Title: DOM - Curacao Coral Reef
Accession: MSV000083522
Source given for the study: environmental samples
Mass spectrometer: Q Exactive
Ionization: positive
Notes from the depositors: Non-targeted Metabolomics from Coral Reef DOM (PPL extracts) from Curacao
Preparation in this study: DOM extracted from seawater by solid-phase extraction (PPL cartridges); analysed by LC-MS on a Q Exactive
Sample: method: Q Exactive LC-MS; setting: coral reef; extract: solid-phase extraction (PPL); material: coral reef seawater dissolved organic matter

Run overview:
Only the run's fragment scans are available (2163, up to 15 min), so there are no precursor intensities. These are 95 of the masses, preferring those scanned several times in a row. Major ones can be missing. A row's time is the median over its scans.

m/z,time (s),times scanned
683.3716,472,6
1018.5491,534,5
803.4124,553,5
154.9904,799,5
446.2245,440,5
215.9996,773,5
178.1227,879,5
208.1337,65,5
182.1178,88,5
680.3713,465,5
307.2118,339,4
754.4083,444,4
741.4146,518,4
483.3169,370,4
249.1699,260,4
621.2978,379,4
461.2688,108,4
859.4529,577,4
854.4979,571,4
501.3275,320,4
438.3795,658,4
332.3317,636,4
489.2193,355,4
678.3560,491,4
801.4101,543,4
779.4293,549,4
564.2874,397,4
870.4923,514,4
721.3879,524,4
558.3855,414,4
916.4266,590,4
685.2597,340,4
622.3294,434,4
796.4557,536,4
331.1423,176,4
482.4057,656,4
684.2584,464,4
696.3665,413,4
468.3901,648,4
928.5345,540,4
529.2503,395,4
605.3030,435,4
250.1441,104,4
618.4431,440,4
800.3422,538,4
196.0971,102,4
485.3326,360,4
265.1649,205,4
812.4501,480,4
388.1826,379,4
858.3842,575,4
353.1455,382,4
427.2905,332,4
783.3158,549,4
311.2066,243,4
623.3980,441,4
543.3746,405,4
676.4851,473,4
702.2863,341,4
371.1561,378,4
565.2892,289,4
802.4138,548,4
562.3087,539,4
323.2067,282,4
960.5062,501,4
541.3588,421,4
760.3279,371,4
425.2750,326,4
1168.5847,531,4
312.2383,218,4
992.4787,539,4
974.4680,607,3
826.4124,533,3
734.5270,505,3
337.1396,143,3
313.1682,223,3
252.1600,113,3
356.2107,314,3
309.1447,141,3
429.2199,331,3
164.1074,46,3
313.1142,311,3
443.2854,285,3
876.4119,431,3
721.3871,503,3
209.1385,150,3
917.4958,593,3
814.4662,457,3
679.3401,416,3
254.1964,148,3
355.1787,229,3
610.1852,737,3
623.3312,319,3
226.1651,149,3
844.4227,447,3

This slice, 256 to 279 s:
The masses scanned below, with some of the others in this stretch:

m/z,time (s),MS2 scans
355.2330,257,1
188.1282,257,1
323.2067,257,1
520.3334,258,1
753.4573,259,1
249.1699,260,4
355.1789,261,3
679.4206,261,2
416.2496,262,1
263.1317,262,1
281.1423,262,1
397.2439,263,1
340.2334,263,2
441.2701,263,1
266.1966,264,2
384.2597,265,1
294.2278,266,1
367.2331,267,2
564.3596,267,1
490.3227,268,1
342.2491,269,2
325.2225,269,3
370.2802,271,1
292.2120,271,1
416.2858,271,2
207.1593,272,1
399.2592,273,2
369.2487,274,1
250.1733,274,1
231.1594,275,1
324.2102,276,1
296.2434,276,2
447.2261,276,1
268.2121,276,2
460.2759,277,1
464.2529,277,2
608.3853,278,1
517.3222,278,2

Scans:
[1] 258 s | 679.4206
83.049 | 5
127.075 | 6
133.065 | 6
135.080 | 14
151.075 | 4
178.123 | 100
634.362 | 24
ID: Neutral losses: C2H7N to 634.362. Fragments with one fitting formula: 135.080 C9H11O+, 127.075 C7H11O2+, 83.049 C5H7O+.

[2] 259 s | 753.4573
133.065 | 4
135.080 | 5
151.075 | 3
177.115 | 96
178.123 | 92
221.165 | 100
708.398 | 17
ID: Neutral losses: C2H7N to 708.398. Fragments with one fitting formula: 135.080 C9H11O+.

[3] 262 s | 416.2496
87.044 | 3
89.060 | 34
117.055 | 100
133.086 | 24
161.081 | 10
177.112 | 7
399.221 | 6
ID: Tentatively COC(=O)COCCOCCOCCOCCOCCOCCOCCO or a related isomer (C17H34O10, [M+NH4]+). (p = 0.52). Class: Carboxylic acids and derivatives.
Fragment ions:
  89.060 = C4H9O2+
  117.055 = C5H9O3+
  133.086 = C6H13O3+
  161.081 = C7H13O4+
  177.112 = C8H17O4+
  399.221 = C17H35O10+ (NH3 lost)
Possible structures for C17H34O10 [M+NH4]+ (probability):
  COC(=O)COCCOCCOCCOCCOCCOCCOCCO 38%
  none of these 62%

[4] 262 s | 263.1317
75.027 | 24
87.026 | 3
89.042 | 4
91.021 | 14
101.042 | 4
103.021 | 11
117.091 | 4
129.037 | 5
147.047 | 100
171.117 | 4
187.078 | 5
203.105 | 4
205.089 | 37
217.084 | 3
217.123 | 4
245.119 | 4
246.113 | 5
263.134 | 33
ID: Tentative composition C12H23O4S+. (p = 0.75).
Fragment ions:
  75.027 = C3H7S+
  89.042 = C4H9S+
  91.021 = C3H7OS+
  101.042 = C5H9S+
  103.021 = C4H7OS+
  129.037 = C6H9OS+
  147.047 = C6H11O2S+
  187.078 = C9H15O2S+ (C3H8O2 lost)
  205.089 = C9H17O3S+ (C3H6O lost)
  263.134 = C12H23O4S+ precursor

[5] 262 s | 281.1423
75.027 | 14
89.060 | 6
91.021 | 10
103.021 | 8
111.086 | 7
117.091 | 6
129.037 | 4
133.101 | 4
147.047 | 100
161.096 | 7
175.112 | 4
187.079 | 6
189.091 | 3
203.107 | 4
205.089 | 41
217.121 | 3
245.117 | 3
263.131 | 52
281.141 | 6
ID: C12H25O5S+; most likely C12H24O5S as [M+H]+. No structure assigned. (p = 0.77).
Fragment ions:
  75.027 = C3H7S+
  89.060 = C4H9O2+
  91.021 = C3H7OS+
  103.021 = C4H7OS+
  117.091 = C6H13O2+
  129.037 = C6H9OS+
  147.047 = C6H11O2S+
  161.096 = C11H13O+
  175.112 = C12H15O+
  187.079 = C9H15O2S+
  205.089 = C9H17O3S+ (C3H8O2 lost)
  263.131 = C12H23O4S+ (H2O lost)
  281.141 = C12H25O5S+ precursor

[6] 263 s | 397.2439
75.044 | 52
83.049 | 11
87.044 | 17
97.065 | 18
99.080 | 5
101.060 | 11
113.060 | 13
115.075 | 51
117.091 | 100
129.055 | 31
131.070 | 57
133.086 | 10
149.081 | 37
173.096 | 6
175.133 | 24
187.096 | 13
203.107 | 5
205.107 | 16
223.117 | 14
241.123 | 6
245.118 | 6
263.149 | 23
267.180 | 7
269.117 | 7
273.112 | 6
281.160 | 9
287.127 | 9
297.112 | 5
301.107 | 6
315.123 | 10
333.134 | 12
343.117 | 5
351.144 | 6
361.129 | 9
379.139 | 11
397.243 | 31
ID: C18H37O9+; most likely C18H36O9 as [M+H]+. No structure assigned. (p = 0.90).
Fragment ions:
  75.044 = C3H7O2+
  83.049 = C5H7O+
  87.044 = C4H7O2+
  97.065 = C6H9O+
  99.080 = C6H11O+
  101.060 = C5H9O2+
  113.060 = C6H9O2+
  115.075 = C6H11O2+
  117.091 = C6H13O2+
  129.055 = C6H9O3+
  131.070 = C6H11O3+
  133.086 = C6H13O3+
  149.081 = C6H13O4+
  173.096 = C12H13O+
  175.133 = C9H19O3+
  187.096 = C9H15O4+
  203.107 = C13H15O2+
  205.107 = C9H17O5+
  223.117 = C9H19O6+
  263.149 = C12H23O6+
  267.180 = C12H27O6+
  281.160 = C12H25O7+
  397.243 = C18H37O9+ precursor

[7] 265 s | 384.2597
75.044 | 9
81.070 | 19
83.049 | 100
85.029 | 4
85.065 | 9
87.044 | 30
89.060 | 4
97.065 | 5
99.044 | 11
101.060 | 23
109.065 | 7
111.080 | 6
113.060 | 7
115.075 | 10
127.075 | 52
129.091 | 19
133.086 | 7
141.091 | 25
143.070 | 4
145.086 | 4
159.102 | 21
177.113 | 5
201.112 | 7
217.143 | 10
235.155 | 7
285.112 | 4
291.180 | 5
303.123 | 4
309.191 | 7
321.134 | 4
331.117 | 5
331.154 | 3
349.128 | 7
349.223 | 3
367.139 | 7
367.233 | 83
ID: C17H38NO8+; most likely C17H34O8 as [M+NH4]+. No structure assigned. (p = 0.99).
Fragment ions:
  75.044 = C3H7O2+
  81.070 = C6H9+
  83.049 = C5H7O+
  85.029 = C4H5O2+
  85.065 = C5H9O+
  87.044 = C4H7O2+
  97.065 = C6H9O+
  99.044 = C5H7O2+
  101.060 = C5H9O2+
  109.065 = C7H9O+
  111.080 = C7H11O+
  113.060 = C6H9O2+
  115.075 = C6H11O2+
  127.075 = C7H11O2+
  129.091 = C7H13O2+
  133.086 = C6H13O3+
  141.091 = C8H13O2+
  143.070 = C7H11O3+
  145.086 = C7H13O3+
  159.102 = C8H15O3+
  177.113 = C8H17O4+
  201.112 = C10H17O4+
  235.155 = C11H23O5+
  291.180 = C14H27O6+
  309.191 = C14H29O7+ (C3H9NO lost)
  367.233 = C17H35O8+ (NH3 lost)

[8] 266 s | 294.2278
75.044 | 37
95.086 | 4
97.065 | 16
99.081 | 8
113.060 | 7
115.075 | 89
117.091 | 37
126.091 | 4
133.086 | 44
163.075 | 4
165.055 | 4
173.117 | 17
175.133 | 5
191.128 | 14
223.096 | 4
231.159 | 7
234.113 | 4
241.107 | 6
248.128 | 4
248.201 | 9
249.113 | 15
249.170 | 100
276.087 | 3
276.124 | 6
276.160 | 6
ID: Ion formula C14H32NO5+; adduct and structure open. (p = 0.99).
Fragment ions:
  75.044 = C3H7O2+
  97.065 = C6H9O+
  99.081 = C6H11O+
  113.060 = C6H9O2+
  115.075 = C6H11O2+
  117.091 = C6H13O2+
  133.086 = C6H13O3+
  175.133 = C9H19O3+
  191.128 = C9H19O4+
  231.159 = C12H23O4+
  249.170 = C12H25O5+ (C2H7N lost)

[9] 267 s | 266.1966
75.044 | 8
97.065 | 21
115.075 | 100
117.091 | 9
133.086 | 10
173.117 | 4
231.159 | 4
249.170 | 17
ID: C12H28NO5+; most likely C12H24O5 as [M+NH4]+. No structure assigned. (p = 0.96).
Fragment ions:
  75.044 = C3H7O2+
  97.065 = C6H9O+
  115.075 = C6H11O2+
  117.091 = C6H13O2+
  133.086 = C6H13O3+
  173.117 = C9H17O3+
  249.170 = C12H25O5+ (NH3 lost)

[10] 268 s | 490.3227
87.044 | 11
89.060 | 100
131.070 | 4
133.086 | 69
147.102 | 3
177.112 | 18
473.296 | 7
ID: Likely COCCOCCOCCOCCOCCOCCOCCOCCOCCOCCO (C21H44O11, [M+NH4]+). (p = 0.73). Class: Organooxygen compounds.
Fragment ions:
  87.044 = C4H7O2+
  89.060 = C4H9O2+
  131.070 = C6H11O3+
  133.086 = C6H13O3+
  177.112 = C8H17O4+
  473.296 = C21H45O11+ (NH3 lost)
Possible structures for C21H44O11 [M+NH4]+ (probability):
  COCCOCCOCCOCCOCCOCCOCCOCCOCCOCCO 73%
  none of these 27%

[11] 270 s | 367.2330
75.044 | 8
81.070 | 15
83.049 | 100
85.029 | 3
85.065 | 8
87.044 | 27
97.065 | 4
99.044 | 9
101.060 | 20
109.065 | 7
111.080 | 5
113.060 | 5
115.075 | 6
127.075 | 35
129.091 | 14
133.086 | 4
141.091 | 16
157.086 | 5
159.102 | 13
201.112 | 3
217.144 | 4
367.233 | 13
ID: Elutes with scan 7, and together they fit one molecule, C17H34O8, as [M+NH4]+ there and [M+H]+ here. So this ion is probably C17H35O8+.
Fragment ions:
  75.044 = C3H7O2+
  81.070 = C6H9+
  83.049 = C5H7O+
  85.065 = C5H9O+
  87.044 = C4H7O2+
  97.065 = C6H9O+
  99.044 = C5H7O2+
  101.060 = C5H9O2+
  109.065 = C7H9O+
  111.080 = C7H11O+
  113.060 = C6H9O2+
  115.075 = C6H11O2+
  127.075 = C7H11O2+
  129.091 = C7H13O2+
  133.086 = C6H13O3+
  141.091 = C8H13O2+
  157.086 = C8H13O3+
  159.102 = C8H15O3+
  217.144 = C11H21O4+
  367.233 = C17H35O8+ precursor

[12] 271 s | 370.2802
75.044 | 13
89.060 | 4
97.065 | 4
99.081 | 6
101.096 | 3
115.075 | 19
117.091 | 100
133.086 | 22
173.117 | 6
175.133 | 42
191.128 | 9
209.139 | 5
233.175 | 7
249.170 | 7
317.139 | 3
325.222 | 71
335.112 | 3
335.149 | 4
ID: C17H40NO7+; most likely C17H36O7 as [M+NH4]+. No structure assigned. (p = 0.92).
Fragment ions:
  75.044 = C3H7O2+
  89.060 = C4H9O2+
  99.081 = C6H11O+
  115.075 = C6H11O2+
  117.091 = C6H13O2+
  133.086 = C6H13O3+
  173.117 = C9H17O3+
  175.133 = C9H19O3+
  191.128 = C9H19O4+
  209.139 = C9H21O5+
  325.222 = C15H33O7+ (C2H7N lost)

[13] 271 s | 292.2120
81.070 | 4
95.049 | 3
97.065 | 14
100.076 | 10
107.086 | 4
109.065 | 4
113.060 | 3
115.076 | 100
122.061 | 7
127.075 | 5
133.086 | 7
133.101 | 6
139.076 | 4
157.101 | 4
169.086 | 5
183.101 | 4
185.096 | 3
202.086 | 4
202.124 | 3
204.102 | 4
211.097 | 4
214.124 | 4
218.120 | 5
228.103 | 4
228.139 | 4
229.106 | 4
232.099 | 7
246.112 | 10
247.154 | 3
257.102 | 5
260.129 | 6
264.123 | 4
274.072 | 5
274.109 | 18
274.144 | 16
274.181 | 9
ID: Tentative composition C14H30NO5+. (p = 0.59).
Fragment ions:
  97.065 = C6H9O+
  100.076 = C5H10NO+
  107.086 = C8H11+
  115.076 = C6H11O2+
  122.061 = C7H8NO+
  127.075 = C7H11O2+
  133.086 = C6H13O3+
  133.101 = C10H13+
  157.101 = C12H13+

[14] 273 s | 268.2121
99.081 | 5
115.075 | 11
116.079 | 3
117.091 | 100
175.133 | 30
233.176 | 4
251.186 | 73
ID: C12H30NO5+; most likely C12H26O5 as [M+NH4]+. No structure assigned. (p = 0.99). Class: Organooxygen compounds.
Fragment ions:
  99.081 = C6H11O+
  115.075 = C6H11O2+
  117.091 = C6H13O2+
  175.133 = C9H19O3+
  251.186 = C12H27O5+ (NH3 lost)
Possible structures for C12H26O5 [M+NH4]+ (probability):
  3-[3-[3-(3-hydroxypropoxy)propoxy]propoxy]propan-1-ol, OCCCOCCCOCCCOCCCO 22%
  CC(O)COCC(C)OC(C)COCC(C)O 10%
  CC(O)COC(C)COCC(C)OCC(C)O 3%
  none of these 65%

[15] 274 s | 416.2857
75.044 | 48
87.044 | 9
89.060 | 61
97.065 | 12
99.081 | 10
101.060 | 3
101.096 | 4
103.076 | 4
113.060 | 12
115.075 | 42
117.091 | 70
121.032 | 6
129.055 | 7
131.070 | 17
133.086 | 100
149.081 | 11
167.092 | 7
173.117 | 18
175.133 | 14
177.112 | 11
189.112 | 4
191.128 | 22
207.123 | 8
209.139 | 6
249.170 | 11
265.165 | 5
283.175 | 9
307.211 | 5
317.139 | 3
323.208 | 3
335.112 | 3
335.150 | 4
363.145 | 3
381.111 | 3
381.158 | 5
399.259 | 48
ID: C18H42NO9+; most likely C18H38O9 as [M+NH4]+. No structure assigned. This scan alone may not settle the call. (p = 0.93).
Fragment ions:
  75.044 = C3H7O2+
  87.044 = C4H7O2+
  89.060 = C4H9O2+
  97.065 = C6H9O+
  99.081 = C6H11O+
  113.060 = C6H9O2+
  115.075 = C6H11O2+
  117.091 = C6H13O2+
  129.055 = C6H9O3+
  131.070 = C6H11O3+
  133.086 = C6H13O3+
  149.081 = C6H13O4+
  167.092 = C6H15O5+
  173.117 = C9H17O3+
  175.133 = C9H19O3+
  177.112 = C8H17O4+
  191.128 = C9H19O4+
  207.123 = C9H19O5+
  209.139 = C9H21O5+
  283.175 = C12H27O7+
  307.211 = C15H31O6+
  399.259 = C18H39O9+ (NH3 lost)

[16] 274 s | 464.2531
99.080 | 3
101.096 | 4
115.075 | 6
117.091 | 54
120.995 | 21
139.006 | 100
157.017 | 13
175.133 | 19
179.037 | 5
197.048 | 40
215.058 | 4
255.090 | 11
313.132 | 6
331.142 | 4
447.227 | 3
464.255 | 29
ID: C18H42NO10S+; most likely C18H38O10S as [M+NH4]+. No structure assigned. (p = 0.95).
Fragment ions:
  115.075 = C6H11O2+
  117.091 = C6H13O2+
  120.995 = C3H5O3S+
  139.006 = C3H7O4S+
  157.017 = C3H9O5S+
  175.133 = C9H19O3+
  179.037 = C6H11O4S+
  197.048 = C6H13O5S+
  215.058 = C6H15O6S+
  255.090 = C9H19O6S+
  464.255 = C18H42NO10S+ precursor

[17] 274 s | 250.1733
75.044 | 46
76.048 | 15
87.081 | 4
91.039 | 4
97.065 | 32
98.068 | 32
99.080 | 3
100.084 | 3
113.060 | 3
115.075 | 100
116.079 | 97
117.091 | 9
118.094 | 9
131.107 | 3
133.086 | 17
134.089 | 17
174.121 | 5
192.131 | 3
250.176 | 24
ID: Unassigned.

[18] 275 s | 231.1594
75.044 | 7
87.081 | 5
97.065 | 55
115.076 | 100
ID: Ion formula C12H23O4+; adduct and structure open. (p = 1.00).
Fragment ions:
  75.044 = C3H7O2+
  87.081 = C5H11O+
  97.065 = C6H9O+
  115.076 = C6H11O2+

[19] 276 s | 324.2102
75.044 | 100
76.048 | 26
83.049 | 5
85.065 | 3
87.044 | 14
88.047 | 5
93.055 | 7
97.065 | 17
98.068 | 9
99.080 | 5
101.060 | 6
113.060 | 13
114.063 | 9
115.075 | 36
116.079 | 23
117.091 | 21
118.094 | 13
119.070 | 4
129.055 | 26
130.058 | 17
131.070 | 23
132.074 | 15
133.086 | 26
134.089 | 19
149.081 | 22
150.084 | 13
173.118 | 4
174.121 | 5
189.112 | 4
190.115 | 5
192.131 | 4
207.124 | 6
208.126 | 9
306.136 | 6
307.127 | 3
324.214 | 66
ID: Tentative composition C15H31O7+. What was isolated is the M+1 isotope of that ion. (p = 0.76)

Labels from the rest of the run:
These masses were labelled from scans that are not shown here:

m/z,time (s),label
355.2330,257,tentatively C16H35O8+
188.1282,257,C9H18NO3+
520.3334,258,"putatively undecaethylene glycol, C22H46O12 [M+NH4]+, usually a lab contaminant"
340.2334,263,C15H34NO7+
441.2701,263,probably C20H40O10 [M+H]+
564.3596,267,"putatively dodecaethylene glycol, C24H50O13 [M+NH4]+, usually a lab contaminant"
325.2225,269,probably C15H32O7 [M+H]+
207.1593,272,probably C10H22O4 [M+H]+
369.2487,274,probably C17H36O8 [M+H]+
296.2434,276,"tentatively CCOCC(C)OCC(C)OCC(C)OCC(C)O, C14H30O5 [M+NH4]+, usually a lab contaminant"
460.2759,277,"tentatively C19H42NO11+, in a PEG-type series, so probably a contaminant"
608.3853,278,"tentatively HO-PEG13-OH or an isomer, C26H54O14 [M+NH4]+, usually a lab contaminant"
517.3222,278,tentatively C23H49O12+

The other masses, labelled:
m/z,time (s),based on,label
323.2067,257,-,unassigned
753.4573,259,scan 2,unassigned
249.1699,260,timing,probably [M+H]+ of the molecule that gives 266.1966 (C12H24O5)
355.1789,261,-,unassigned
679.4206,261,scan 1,unassigned
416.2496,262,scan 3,"tentatively COC(=O)COCCOCCOCCOCCOCCOCCOCCO or an isomer, C17H34O10 [M+NH4]+, usually a lab contaminant"
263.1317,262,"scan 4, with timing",probably [M+H-H2O]+ of the molecule that gives 281.1423 (C12H24O5S)
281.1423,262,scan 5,probably C12H24O5S [M+H]+
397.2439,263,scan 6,probably C18H36O9 [M+H]+
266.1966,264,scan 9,probably C12H24O5 [M+NH4]+
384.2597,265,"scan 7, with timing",probably [M+NH4]+ of the molecule that gives 367.2331 (C17H34O8)
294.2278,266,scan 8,C14H32NO5+
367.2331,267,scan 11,probably C17H34O8 [M+H]+
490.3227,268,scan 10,"likely COCCOCCOCCOCCOCCOCCOCCOCCOCCOCCO, C21H44O11 [M+NH4]+, usually a lab contaminant"
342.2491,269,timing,probably [M+NH4]+ of the molecule that gives 325.2225 (C15H32O7)
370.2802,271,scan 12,probably C17H36O7 [M+NH4]+
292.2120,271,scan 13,tentatively C14H30NO5+
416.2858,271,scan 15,"probably C18H38O9 [M+NH4]+, in a PEG-type series, so probably a contaminant"
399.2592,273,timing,"probably [M+H]+ of the molecule that gives 416.2858 (C18H38O9), in a PEG-type series, so probably a contaminant"
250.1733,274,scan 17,unassigned
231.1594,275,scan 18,C12H23O4+
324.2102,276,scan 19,perhaps an isotope peak of C15H31O7+
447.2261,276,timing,probably [M+H]+ of the molecule that gives 464.2529 (C18H38O10S)
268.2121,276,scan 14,probably C12H26O5 [M+NH4]+
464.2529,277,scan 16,probably C18H38O10S [M+NH4]+

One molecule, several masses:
- At 262 s, 2 masses probably come from one molecule, C12H24O5S: 281.1423 [M+H]+ and 263.1317 [M+H-H2O]+.
- At 264 s, 2 masses probably come from one molecule, C12H24O5: 266.1966 [M+NH4]+ and 249.1699 [M+H]+.
- At 267 s, 2 masses probably come from one molecule, C17H34O8: 367.2331 [M+H]+ and 384.2597 [M+NH4]+.
- At 269 s, 2 masses probably come from one molecule, C15H32O7: 325.2225 [M+H]+ and 342.2491 [M+NH4]+.
- At 271 s, 2 masses probably come from one molecule, C18H38O9, in a PEG-type series, so probably a contaminant: 416.2858 [M+NH4]+ and 399.2592 [M+H]+.
- At 277 s, 2 masses probably come from one molecule, C18H38O10S: 464.2529 [M+NH4]+ and 447.2261 [M+H]+.